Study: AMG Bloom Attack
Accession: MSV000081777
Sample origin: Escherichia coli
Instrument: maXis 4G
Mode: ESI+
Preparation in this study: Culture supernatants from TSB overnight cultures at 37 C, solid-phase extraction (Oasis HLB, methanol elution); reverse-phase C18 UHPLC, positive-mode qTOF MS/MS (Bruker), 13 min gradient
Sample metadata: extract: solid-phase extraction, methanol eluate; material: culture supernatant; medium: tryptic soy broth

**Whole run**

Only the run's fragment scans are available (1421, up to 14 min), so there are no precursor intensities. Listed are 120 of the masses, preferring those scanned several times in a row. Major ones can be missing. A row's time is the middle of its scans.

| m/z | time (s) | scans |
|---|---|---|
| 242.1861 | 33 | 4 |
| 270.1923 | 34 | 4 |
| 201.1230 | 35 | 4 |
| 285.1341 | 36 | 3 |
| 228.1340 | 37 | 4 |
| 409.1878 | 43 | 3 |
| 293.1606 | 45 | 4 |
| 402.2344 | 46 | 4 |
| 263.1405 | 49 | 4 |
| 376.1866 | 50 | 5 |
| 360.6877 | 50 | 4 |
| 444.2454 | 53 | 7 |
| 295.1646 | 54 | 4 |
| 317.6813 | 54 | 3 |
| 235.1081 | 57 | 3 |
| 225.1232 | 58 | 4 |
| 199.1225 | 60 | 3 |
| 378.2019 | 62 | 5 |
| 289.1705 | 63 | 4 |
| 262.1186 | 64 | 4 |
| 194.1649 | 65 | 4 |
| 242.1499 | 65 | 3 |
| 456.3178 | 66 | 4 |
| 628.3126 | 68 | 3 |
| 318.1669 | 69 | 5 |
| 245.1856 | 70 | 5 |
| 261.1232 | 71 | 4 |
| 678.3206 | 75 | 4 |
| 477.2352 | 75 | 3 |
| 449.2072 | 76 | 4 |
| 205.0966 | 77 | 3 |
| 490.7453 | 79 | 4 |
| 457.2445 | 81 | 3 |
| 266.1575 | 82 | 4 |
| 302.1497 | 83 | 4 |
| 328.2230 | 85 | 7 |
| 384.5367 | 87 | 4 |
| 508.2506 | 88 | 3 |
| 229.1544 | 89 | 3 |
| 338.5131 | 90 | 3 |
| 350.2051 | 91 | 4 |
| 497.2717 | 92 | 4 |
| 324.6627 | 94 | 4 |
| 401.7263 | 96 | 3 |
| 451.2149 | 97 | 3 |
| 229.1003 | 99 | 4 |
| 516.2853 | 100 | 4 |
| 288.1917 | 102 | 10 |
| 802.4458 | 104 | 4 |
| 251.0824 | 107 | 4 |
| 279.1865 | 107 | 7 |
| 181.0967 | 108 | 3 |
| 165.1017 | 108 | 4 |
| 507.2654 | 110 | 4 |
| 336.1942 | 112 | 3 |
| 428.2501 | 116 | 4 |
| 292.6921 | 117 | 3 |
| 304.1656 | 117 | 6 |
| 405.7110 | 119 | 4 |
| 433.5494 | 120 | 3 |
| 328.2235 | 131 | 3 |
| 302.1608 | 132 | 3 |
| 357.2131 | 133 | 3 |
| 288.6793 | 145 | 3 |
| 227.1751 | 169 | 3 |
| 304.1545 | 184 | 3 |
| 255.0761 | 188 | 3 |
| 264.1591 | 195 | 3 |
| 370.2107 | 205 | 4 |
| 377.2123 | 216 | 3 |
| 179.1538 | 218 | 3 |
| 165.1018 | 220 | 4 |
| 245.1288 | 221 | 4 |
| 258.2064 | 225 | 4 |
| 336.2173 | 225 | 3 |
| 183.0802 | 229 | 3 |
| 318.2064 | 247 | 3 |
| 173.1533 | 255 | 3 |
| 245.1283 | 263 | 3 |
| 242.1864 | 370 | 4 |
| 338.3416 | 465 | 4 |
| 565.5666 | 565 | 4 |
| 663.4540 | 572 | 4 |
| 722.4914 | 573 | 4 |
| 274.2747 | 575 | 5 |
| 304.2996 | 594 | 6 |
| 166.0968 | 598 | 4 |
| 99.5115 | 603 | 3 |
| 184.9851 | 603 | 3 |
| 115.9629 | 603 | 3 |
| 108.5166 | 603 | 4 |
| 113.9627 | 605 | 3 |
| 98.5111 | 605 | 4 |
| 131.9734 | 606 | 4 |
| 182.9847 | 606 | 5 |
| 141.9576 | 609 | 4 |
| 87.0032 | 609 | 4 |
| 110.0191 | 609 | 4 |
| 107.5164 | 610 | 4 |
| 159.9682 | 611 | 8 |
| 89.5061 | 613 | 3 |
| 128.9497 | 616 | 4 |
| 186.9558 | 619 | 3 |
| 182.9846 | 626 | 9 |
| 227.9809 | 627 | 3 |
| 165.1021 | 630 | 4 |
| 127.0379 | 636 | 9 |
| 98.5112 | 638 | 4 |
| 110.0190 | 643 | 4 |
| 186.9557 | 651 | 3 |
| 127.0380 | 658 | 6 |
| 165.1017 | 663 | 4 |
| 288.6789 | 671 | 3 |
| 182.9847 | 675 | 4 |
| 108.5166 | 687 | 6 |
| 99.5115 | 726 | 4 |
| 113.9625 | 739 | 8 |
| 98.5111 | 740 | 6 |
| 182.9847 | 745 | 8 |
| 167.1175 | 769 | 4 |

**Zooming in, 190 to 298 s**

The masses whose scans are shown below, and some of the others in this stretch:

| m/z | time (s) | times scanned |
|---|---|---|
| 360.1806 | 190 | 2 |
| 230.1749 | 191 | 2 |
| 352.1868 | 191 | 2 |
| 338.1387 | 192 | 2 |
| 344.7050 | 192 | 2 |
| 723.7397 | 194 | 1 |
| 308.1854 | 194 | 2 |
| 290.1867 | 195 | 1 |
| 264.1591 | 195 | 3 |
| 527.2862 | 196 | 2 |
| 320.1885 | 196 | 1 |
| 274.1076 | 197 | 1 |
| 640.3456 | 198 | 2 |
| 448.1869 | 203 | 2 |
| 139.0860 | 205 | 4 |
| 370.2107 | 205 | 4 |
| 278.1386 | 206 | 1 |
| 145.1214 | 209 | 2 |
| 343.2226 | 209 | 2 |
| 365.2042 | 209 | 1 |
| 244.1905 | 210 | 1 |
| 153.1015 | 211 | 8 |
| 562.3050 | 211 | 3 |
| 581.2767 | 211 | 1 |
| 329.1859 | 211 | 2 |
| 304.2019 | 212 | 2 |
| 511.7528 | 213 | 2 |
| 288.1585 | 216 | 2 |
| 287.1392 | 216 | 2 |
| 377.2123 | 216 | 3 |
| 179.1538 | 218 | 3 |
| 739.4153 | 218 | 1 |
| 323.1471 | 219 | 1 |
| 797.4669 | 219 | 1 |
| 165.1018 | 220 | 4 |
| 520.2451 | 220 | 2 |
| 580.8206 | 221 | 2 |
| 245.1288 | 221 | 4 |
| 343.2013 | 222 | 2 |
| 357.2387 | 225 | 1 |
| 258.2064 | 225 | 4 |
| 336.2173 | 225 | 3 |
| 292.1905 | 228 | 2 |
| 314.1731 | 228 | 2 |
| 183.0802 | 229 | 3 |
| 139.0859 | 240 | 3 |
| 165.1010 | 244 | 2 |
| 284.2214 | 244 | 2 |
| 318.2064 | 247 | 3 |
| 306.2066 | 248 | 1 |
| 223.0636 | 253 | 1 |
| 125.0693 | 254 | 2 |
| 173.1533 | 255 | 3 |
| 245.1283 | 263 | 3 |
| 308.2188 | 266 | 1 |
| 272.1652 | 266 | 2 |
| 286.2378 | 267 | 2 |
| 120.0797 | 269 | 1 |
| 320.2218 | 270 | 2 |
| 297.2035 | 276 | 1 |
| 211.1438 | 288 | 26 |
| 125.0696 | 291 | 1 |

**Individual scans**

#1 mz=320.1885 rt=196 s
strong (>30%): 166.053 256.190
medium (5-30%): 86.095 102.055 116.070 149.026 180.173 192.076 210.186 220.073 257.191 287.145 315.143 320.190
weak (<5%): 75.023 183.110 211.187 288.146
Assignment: C15H30NO4S+; most likely C15H29NO4S as [M+H]+. No structure assigned. Likely class: Carboxylic acids and derivatives.
Assigned peaks: 320.190 = C15H30NO4S+ (precursor); 256.190 = C14H26NO3+ loss of CH4OS; 210.186 = C13H24NO+ loss of C2H6O3S; 180.173 = C12H22N+ loss of C3H8O4S; 166.053 = C5H12NO3S+ loss of C10H18O; 149.026 = C5H9O3S+ loss of C10H21NO; 116.070 = C5H10NO2+; 102.055 = C4H8NO2+; 86.095 = C5H12N+
Structure candidates for C15H29NO4S [M+H]+, most likely first: 2-(decanoylamino)-4-methylsulfinylbutanoic acid, CCCCCCCCCC(=O)NC(CCS(C)=O)C(=O)O (in silico) 0.16; something else 0.84

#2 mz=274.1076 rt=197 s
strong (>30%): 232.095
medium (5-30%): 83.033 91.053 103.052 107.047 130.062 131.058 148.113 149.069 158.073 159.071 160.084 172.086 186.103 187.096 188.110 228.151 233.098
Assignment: Tentative composition C15H16NO4+.
Assigned peaks: 232.095 = C13H14NO3+ loss of C2H2O; 107.047 = C7H7O+ loss of C8H9NO3; 103.052 = C8H7+ loss of C7H9NO4; 91.053 = C7H7+ loss of C8H9NO4

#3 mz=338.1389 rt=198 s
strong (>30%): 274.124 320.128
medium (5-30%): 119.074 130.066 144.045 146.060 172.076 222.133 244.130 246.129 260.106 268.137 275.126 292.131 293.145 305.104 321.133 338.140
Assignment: Ion formula C20H20NO4+; adduct and structure open.
Assigned peaks: 338.140 = C20H20NO4+ (precursor); 320.128 = C20H18NO3+ loss of H2O; 292.131 = C19H18NO2+ loss of CH2O2; 274.124 = C19H16NO+ loss of CH2O2 + H2O; 260.106 = C18H14NO+ loss of C2H6O3; 172.076 = C11H10NO+ loss of C9H10O3; 146.060 = C9H8NO+ loss of C11H12O3; 144.045 = C9H6NO+ loss of C11H14O3; 130.066 = C9H8N+

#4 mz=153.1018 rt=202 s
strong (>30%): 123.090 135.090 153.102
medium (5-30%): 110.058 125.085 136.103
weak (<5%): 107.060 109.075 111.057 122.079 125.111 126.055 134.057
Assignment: C8H13N2O+; most likely C8H12N2O as [M+H]+. No structure assigned.
Assigned peaks: 153.102 = C8H13N2O+ (precursor); 135.090 = C8H11N2+ loss of H2O; 123.090 = C7H11N2+ loss of CH2O; 110.058 = C6H8NO+ loss of C2H5N; 109.075 = C6H9N2+ loss of C2H4O; 107.060 = C6H7N2+ loss of C2H6O

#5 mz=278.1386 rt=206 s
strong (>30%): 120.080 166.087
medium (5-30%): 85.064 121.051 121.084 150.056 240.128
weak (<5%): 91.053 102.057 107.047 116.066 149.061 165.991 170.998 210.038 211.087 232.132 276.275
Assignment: C15H20NO4+; most likely C15H19NO4 as [M+H]+. No structure assigned. Likely class: Carboxylic acids and derivatives.
Assigned peaks: 232.132 = C14H18NO2+ loss of CH2O2; 166.087 = C9H12NO2+ loss of C6H8O2; 120.080 = C8H10N+ loss of C7H10O4; 91.053 = C7H7+ loss of C8H13NO4; 85.064 = C5H9O+ loss of C10H11NO3
Structure candidates for C15H19NO4 [M+H]+, most likely first: CC(C)CC(=O)C(=O)NC(Cc1ccccc1)C(=O)O (in silico) 0.07; 2-(5-oxohexanoylamino)-3-phenylpropanoic acid, CC(=O)CCCC(=O)NC(Cc1ccccc1)C(=O)O 0.05; something else 0.88

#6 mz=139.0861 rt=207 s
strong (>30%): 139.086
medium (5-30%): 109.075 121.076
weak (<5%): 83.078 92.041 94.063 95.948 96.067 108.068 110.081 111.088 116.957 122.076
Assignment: C7H11N2O+; most likely C7H10N2O as [M+H]+. No structure assigned.
Assigned peaks: 139.086 = C7H11N2O+ (precursor); 121.076 = C7H9N2+ loss of H2O; 109.075 = C6H9N2+ loss of CH2O
Structure candidates for C7H10N2O [M+H]+, most likely first: 2-(3-methylpyrazin-2-yl)ethanol, Cc1nccnc1CCO 0.23; 2-(6-methylpyrazin-2-yl)ethanol, Cc1cncc(CCO)n1 0.21; 2-(5-methylpyrazin-2-yl)ethanol, Cc1cnc(CCO)cn1 0.05; 3-(2-methyl-1H-imidazol-5-yl)prop-2-en-1-ol, Cc1ncc(C=CCO)[nH]1 0.03; something else 0.48

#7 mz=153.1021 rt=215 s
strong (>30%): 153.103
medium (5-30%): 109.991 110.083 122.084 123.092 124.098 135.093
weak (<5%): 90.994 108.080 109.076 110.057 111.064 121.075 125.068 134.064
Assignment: C8H13N2O+; most likely C8H12N2O as [M+H]+. No structure assigned.
Assigned peaks: 153.103 = C8H13N2O+ (precursor); 123.092 = C7H11N2+ loss of CH2O; 121.075 = C7H9N2+ loss of CH4O; 109.076 = C6H9N2+ loss of C2H4O; 108.080 = C7H10N+ loss of CH3NO

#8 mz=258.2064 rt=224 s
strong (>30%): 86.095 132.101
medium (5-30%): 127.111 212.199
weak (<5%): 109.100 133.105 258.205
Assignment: C14H28NO3+; most likely C14H27NO3 as [M+H]+. No structure assigned. Likely class: Carboxylic acids and derivatives.
Assigned peaks: 258.205 = C14H28NO3+ (precursor); 212.199 = C13H26NO+ loss of CH2O2; 132.101 = C6H14NO2+ loss of C8H14O; 127.111 = C8H15O+ loss of C6H13NO2; 109.100 = C8H13+ loss of C6H15NO3; 86.095 = C5H12N+ loss of C9H16O3
Structure candidates for C14H27NO3 [M+H]+, most likely first: Leu-C8:0, CCCCCCCC(=O)NC(CC(C)C)C(=O)O 0.14; 3-methyl-2-(octanoylamino)pentanoic acid, CCCCCCCC(=O)NC(C(=O)O)C(C)CC (in silico) 0.06; something else 0.80

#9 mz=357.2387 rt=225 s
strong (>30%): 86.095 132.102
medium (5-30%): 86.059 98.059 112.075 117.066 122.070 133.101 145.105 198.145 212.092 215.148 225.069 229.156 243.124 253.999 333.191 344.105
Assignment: By mass alone: 133.101 C10H13+, 86.095 C5H12N+, 86.059 C4H8NO+. Tentative formulas, best first: C18H33N2O5+ 0.20.

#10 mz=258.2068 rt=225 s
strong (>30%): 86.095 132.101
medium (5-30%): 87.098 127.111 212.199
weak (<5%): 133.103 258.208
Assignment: C14H28NO3+; most likely C14H27NO3 as [M+H]+. No structure assigned. Likely class: Carboxylic acids and derivatives.
Assigned peaks: 212.199 = C13H26NO+ loss of CH2O2; 132.101 = C6H14NO2+ loss of C8H14O; 127.111 = C8H15O+ loss of C6H13NO2; 86.095 = C5H12N+ loss of C9H16O3
Structure candidates for C14H27NO3 [M+H]+, most likely first: Leu-C8:0, CCCCCCCC(=O)NC(CC(C)C)C(=O)O 0.14; 3-methyl-2-(octanoylamino)pentanoic acid, CCCCCCCC(=O)NC(C(=O)O)C(C)CC (in silico) 0.06; something else 0.80

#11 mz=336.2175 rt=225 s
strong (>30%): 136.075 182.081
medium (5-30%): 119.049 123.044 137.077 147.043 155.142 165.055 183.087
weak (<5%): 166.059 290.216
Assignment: C10:0 N-Acyl Tyrosine, C19H29NO4, [M+H]+, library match (level 2). SMILES CCCCCCCCCC(=O)NC(Cc1ccc(O)cc1)C(=O)O.
Assigned peaks: 182.081 = C9H12NO3+ from *NC(Cc1ccc(O)cc1)C(=O)O; 165.055 = C9H9O3+ from *C(Cc1ccc(O)cc1)C(=O)O; 155.142 = C10H19O+ from *C(=O)CCCCCCCCC; 147.043 = C9H7O2+ loss of C10H23NO2; 136.075 = C8H10NO+ tyrosine immonium; 123.044 = C7H7O2+; 119.049 = C8H7O+

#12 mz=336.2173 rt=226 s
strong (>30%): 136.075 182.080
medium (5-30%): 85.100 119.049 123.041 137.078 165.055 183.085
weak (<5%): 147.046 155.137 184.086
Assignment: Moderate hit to C10:0 N-Acyl Tyrosine, CCCCCCCCCC(=O)NC(Cc1ccc(O)cc1)C(=O)O; C19H29NO4 as [M+H]+. The formula is firmer than the structure.
Assigned peaks: 182.080 = C9H12NO3+ loss of C10H18O; 165.055 = C9H9O3+ loss of C10H21NO; 136.075 = C8H10NO+; 119.049 = C8H7O+; 85.100 = C6H13+

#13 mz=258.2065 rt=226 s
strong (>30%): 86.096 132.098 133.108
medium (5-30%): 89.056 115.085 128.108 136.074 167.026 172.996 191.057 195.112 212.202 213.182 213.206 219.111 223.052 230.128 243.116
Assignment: C14H28NO3+; most likely C14H27NO3 as [M+H]+. No structure assigned.
Assigned peaks: 213.182 = C13H25O2+ loss of CH3NO; 136.074 = C8H10NO+; 86.096 = C5H12N+ loss of C9H16O3
Structure candidates for C14H27NO3 [M+H]+, most likely first: Leu-C8:0, CCCCCCCC(=O)NC(CC(C)C)C(=O)O 0.10; something else 0.90

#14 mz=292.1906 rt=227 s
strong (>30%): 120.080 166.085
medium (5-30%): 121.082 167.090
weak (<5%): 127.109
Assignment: C17H25NO3, seen as [M+H]+. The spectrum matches Phe-C8:0, CCCCCCCC(=O)NC(Cc1ccccc1)C(=O)O (MSI level 2). No standard was run, so an isomer is possible.
Assigned peaks: 166.085 = C9H12NO2+ from *NC(Cc1ccccc1)C(=O)O; 120.080 = C8H10N+ phenylalanine immonium

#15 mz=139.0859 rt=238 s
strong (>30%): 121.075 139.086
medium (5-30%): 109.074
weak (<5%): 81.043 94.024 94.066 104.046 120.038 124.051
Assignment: C7H11N2O+; most likely C7H10N2O as [M+H]+. No structure assigned.
Assigned peaks: 139.086 = C7H11N2O+ (precursor); 121.075 = C7H9N2+ loss of H2O; 109.074 = C6H9N2+ loss of CH2O; 94.066 = C6H8N+ loss of CH3NO; 81.043 = C4H5N2+ loss of C3H6O
Structure candidates for C7H10N2O [M+H]+, most likely first: 2-(3-methylpyrazin-2-yl)ethanol, Cc1nccnc1CCO 0.23; 2-(6-methylpyrazin-2-yl)ethanol, Cc1cncc(CCO)n1 0.21; 2-(5-methylpyrazin-2-yl)ethanol, Cc1cnc(CCO)cn1 0.05; 3-(2-methyl-1H-imidazol-5-yl)prop-2-en-1-ol, Cc1ncc(C=CCO)[nH]1 0.03; something else 0.48

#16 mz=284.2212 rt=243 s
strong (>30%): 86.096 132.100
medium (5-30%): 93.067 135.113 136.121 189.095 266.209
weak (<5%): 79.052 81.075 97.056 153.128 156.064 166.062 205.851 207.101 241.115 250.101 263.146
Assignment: C16H30NO3+; most likely C16H29NO3 as [M+H]+. No structure assigned.
Assigned peaks: 266.209 = C16H28NO2+ loss of H2O; 156.064 = C7H10NO3+ loss of C9H20; 132.100 = C6H14NO2+ loss of C10H16O; 86.096 = C5H12N+ loss of C11H18O3

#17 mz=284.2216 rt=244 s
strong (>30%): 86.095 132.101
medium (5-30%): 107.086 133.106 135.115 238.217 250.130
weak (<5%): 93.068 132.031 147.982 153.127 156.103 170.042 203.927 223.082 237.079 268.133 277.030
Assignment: Ion formula C16H30NO3+; adduct and structure open. Likely class: Carboxylic acids and derivatives.
Assigned peaks: 238.217 = C15H28NO+ loss of CH2O2; 135.115 = C10H15+ loss of C6H15NO3; 132.101 = C6H14NO2+ loss of C10H16O; 107.086 = C8H11+ loss of C8H19NO3; 93.068 = C7H9+ loss of C9H21NO3; 86.095 = C5H12N+ loss of C11H18O3

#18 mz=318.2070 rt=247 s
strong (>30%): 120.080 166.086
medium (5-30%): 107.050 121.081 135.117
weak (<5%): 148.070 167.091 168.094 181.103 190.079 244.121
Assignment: Ion formula C19H28NO3+; adduct and structure open. Likely class: Carboxylic acids and derivatives.
Assigned peaks: 166.086 = C9H12NO2+ loss of C10H16O; 135.117 = C10H15+ loss of C9H13NO3; 120.080 = C8H10N+ loss of C11H18O3; 107.050 = C7H7O+

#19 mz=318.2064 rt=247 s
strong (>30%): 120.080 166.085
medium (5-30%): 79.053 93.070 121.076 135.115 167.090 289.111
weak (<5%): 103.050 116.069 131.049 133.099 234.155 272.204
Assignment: Ion formula C19H28NO3+; adduct and structure open.
Assigned peaks: 166.085 = C9H12NO2+ loss of C10H16O; 135.115 = C10H15+ loss of C9H13NO3; 120.080 = C8H10N+ loss of C11H18O3; 93.070 = C7H9+; 79.053 = C6H7+

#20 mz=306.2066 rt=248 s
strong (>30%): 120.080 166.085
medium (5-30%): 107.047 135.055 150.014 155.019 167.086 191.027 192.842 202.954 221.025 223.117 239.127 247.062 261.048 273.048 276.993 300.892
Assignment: Likely Phe-C9:0, CCCCCCCCC(=O)NC(Cc1ccccc1)C(=O)O or a close isomer (C18H27NO3, [M+H]+). Likely class: Carboxylic acids and derivatives.
Assigned peaks: 166.085 = C9H12NO2+ loss of C9H16O; 120.080 = C8H10N+ loss of C10H18O3
Structure candidates for C18H27NO3 [M+H]+, most likely first: Phe-C9:0, CCCCCCCCC(=O)NC(Cc1ccccc1)C(=O)O 0.43; N-(7-methyl)octanoyl phenylalanine, CC(C)CCCCCC(=O)NC(Cc1ccccc1)C(=O)O 0.10; something else 0.47

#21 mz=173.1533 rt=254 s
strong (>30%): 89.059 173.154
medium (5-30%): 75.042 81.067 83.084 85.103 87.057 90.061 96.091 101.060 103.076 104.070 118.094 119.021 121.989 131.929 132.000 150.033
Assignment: C10H21O2+; most likely C10H20O2 as [M+H]+. No structure assigned.
Assigned peaks: 173.154 = C10H21O2+ (precursor); 103.076 = C5H11O2+ loss of C5H10; 101.060 = C5H9O2+ loss of C5H12; 83.084 = C6H11+ loss of C4H10O2; 75.042 = C3H7O2+ loss of C7H14
Structure candidates for C10H20O2 [M+H]+, most likely first: Capric acid, CCCCCCCCCC(=O)O 0.34; Hexyl butyrate, CCCCCCOC(=O)CCC 0.04; something else 0.62

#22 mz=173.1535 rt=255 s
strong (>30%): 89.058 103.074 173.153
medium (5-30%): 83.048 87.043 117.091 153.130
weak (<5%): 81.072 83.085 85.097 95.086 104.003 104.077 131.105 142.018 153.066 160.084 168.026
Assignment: C10H21O2+; most likely C10H20O2 as [M+H]+. No structure assigned.
Assigned peaks: 173.153 = C10H21O2+ (precursor); 131.105 = C7H15O2+ loss of C3H6; 117.091 = C6H13O2+ loss of C4H8; 103.074 = C5H11O2+ loss of C5H10; 95.086 = C7H11+; 87.043 = C4H7O2+ loss of C6H14; 83.085 = C6H11+ loss of C4H10O2; 83.048 = C5H7O+

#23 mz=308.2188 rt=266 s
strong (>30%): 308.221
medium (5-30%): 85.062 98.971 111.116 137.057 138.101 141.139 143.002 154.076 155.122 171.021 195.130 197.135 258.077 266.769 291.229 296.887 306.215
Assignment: Ion formula C16H31NNaO3+; adduct and structure open. This ion alone may not settle the call.

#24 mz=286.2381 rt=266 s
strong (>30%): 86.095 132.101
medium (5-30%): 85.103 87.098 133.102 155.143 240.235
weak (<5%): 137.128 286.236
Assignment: Tentatively 2-(decanoylamino)hexanoic acid, CCCCCCCCCC(=O)NC(CCCC)C(=O)O or a related isomer (C16H31NO3, [M+H]+).
Assigned peaks: 286.236 = C16H32NO3+ (precursor); 155.143 = C10H19O+ loss of C6H13NO2; 132.101 = C6H14NO2+ loss of C10H18O; 86.095 = C5H12N+

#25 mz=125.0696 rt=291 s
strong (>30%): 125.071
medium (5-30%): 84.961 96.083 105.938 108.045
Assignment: Tentative composition C6H9N2O+. May be an in-source fragment.

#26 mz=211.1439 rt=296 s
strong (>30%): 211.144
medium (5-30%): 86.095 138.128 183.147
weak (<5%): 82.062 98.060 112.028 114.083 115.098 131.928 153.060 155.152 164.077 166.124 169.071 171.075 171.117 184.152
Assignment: Ion formula C11H19N2O2+; adduct and structure open. Likely class: Carboxylic acids and derivatives.
Assigned peaks: 211.144 = C11H19N2O2+ (precursor); 183.147 = C10H19N2O+ loss of CO; 155.152 = C9H19N2+ loss of C2O2; 138.128 = C9H16N+ loss of C2H3NO2; 98.060 = C5H8NO+ loss of C6H11NO; 86.095 = C5H12N+ loss of C6H7NO2
Structure candidates for C11H18N2O2 [M+H]+, most likely first: Cyclo(proline-leucine), CC(C)CC1NC(=O)C2CCCN2C1=O 0.22; CCCCC1NC(=O)C2CCCN2C1=O 0.05; something else 0.73

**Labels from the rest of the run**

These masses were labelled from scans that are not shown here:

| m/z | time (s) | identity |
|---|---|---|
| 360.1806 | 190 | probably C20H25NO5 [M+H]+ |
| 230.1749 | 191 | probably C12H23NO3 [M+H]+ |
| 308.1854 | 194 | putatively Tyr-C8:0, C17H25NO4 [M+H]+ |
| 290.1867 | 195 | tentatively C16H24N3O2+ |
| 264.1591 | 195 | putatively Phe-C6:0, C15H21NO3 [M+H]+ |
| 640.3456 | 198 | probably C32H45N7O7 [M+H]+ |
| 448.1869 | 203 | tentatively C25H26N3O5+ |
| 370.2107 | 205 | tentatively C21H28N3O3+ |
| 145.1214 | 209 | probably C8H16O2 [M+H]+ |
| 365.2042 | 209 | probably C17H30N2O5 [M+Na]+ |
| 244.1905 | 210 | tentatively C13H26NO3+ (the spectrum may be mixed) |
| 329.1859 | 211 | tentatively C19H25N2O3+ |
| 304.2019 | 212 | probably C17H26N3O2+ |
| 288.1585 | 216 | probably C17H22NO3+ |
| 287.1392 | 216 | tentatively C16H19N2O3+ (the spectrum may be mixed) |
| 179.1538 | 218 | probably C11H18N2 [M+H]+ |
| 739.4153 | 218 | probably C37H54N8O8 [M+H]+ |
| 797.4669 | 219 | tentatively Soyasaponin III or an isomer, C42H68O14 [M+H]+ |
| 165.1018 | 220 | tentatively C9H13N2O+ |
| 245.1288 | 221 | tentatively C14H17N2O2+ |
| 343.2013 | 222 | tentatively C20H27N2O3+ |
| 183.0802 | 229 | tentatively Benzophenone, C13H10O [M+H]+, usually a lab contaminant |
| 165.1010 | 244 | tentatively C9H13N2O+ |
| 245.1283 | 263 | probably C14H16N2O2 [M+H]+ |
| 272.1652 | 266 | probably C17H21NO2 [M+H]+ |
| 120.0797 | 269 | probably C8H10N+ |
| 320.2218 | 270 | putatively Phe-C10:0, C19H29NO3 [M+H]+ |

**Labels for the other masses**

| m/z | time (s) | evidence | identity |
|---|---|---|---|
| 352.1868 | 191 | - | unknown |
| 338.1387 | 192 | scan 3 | C20H20NO4+ |
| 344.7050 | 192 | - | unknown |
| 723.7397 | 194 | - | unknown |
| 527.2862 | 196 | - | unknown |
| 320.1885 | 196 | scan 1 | probably C15H29NO4S [M+H]+ |
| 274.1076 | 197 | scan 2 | tentatively C15H16NO4+ |
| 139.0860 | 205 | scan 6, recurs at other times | probably C7H10N2O [M+H]+ (perhaps background, or a peak's tail) |
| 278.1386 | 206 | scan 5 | probably C15H19NO4 [M+H]+ |
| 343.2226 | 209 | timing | probably [M+H]+ of the molecule that gives 365.2042 (C17H30N2O5) |
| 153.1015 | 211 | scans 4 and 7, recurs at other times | probably C8H12N2O [M+H]+ (perhaps background, or a peak's tail) |
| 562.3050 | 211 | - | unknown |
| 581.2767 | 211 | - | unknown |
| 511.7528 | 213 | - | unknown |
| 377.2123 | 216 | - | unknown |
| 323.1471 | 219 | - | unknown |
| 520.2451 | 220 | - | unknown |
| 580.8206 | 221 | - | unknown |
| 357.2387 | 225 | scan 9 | unknown |
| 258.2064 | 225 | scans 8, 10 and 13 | probably C14H27NO3 [M+H]+ |
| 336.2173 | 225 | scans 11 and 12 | putatively C10:0 N-Acyl Tyrosine, C19H29NO4 [M+H]+ |
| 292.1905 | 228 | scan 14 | putatively Phe-C8:0, C17H25NO3 [M+H]+ |
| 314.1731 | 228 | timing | probably [M+Na]+ of the molecule that gives 292.1905 (putatively Phe-C8:0) |
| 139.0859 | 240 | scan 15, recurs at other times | probably C7H10N2O [M+H]+ (perhaps background, or a peak's tail) |
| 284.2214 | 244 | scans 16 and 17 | probably C16H29NO3 [M+H]+ |
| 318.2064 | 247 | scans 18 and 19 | C19H28NO3+ |
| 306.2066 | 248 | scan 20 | likely Phe-C9:0 or an isomer, C18H27NO3 [M+H]+ |
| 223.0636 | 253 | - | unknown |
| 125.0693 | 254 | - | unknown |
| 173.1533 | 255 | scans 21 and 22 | probably C10H20O2 [M+H]+ |
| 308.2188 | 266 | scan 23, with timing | probably [M+Na]+ of the molecule that gives 286.2378 (tentatively 2-(decanoylamino)hexanoic acid or an isomer) |
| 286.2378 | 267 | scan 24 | tentatively 2-(decanoylamino)hexanoic acid or an isomer, C16H31NO3 [M+H]+ |
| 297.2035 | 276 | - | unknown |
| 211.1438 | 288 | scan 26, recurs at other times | C11H19N2O2+ (perhaps background, or a peak's tail) |
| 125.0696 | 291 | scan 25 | tentatively C6H9N2O+ |

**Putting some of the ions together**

- At 209 s, 2 masses probably come from one molecule, C17H30N2O5: 365.2042 [M+Na]+ and 343.2226 [M+H]+.
- At 228 s, 2 masses probably come from one molecule, putatively Phe-C8:0 (C17H25NO3): 292.1905 [M+H]+ and 314.1731 [M+Na]+.
- At 267 s, 2 masses probably come from one molecule, tentatively 2-(decanoylamino)hexanoic acid or an isomer (C16H31NO3): 286.2378 [M+H]+ and 308.2188 [M+Na]+.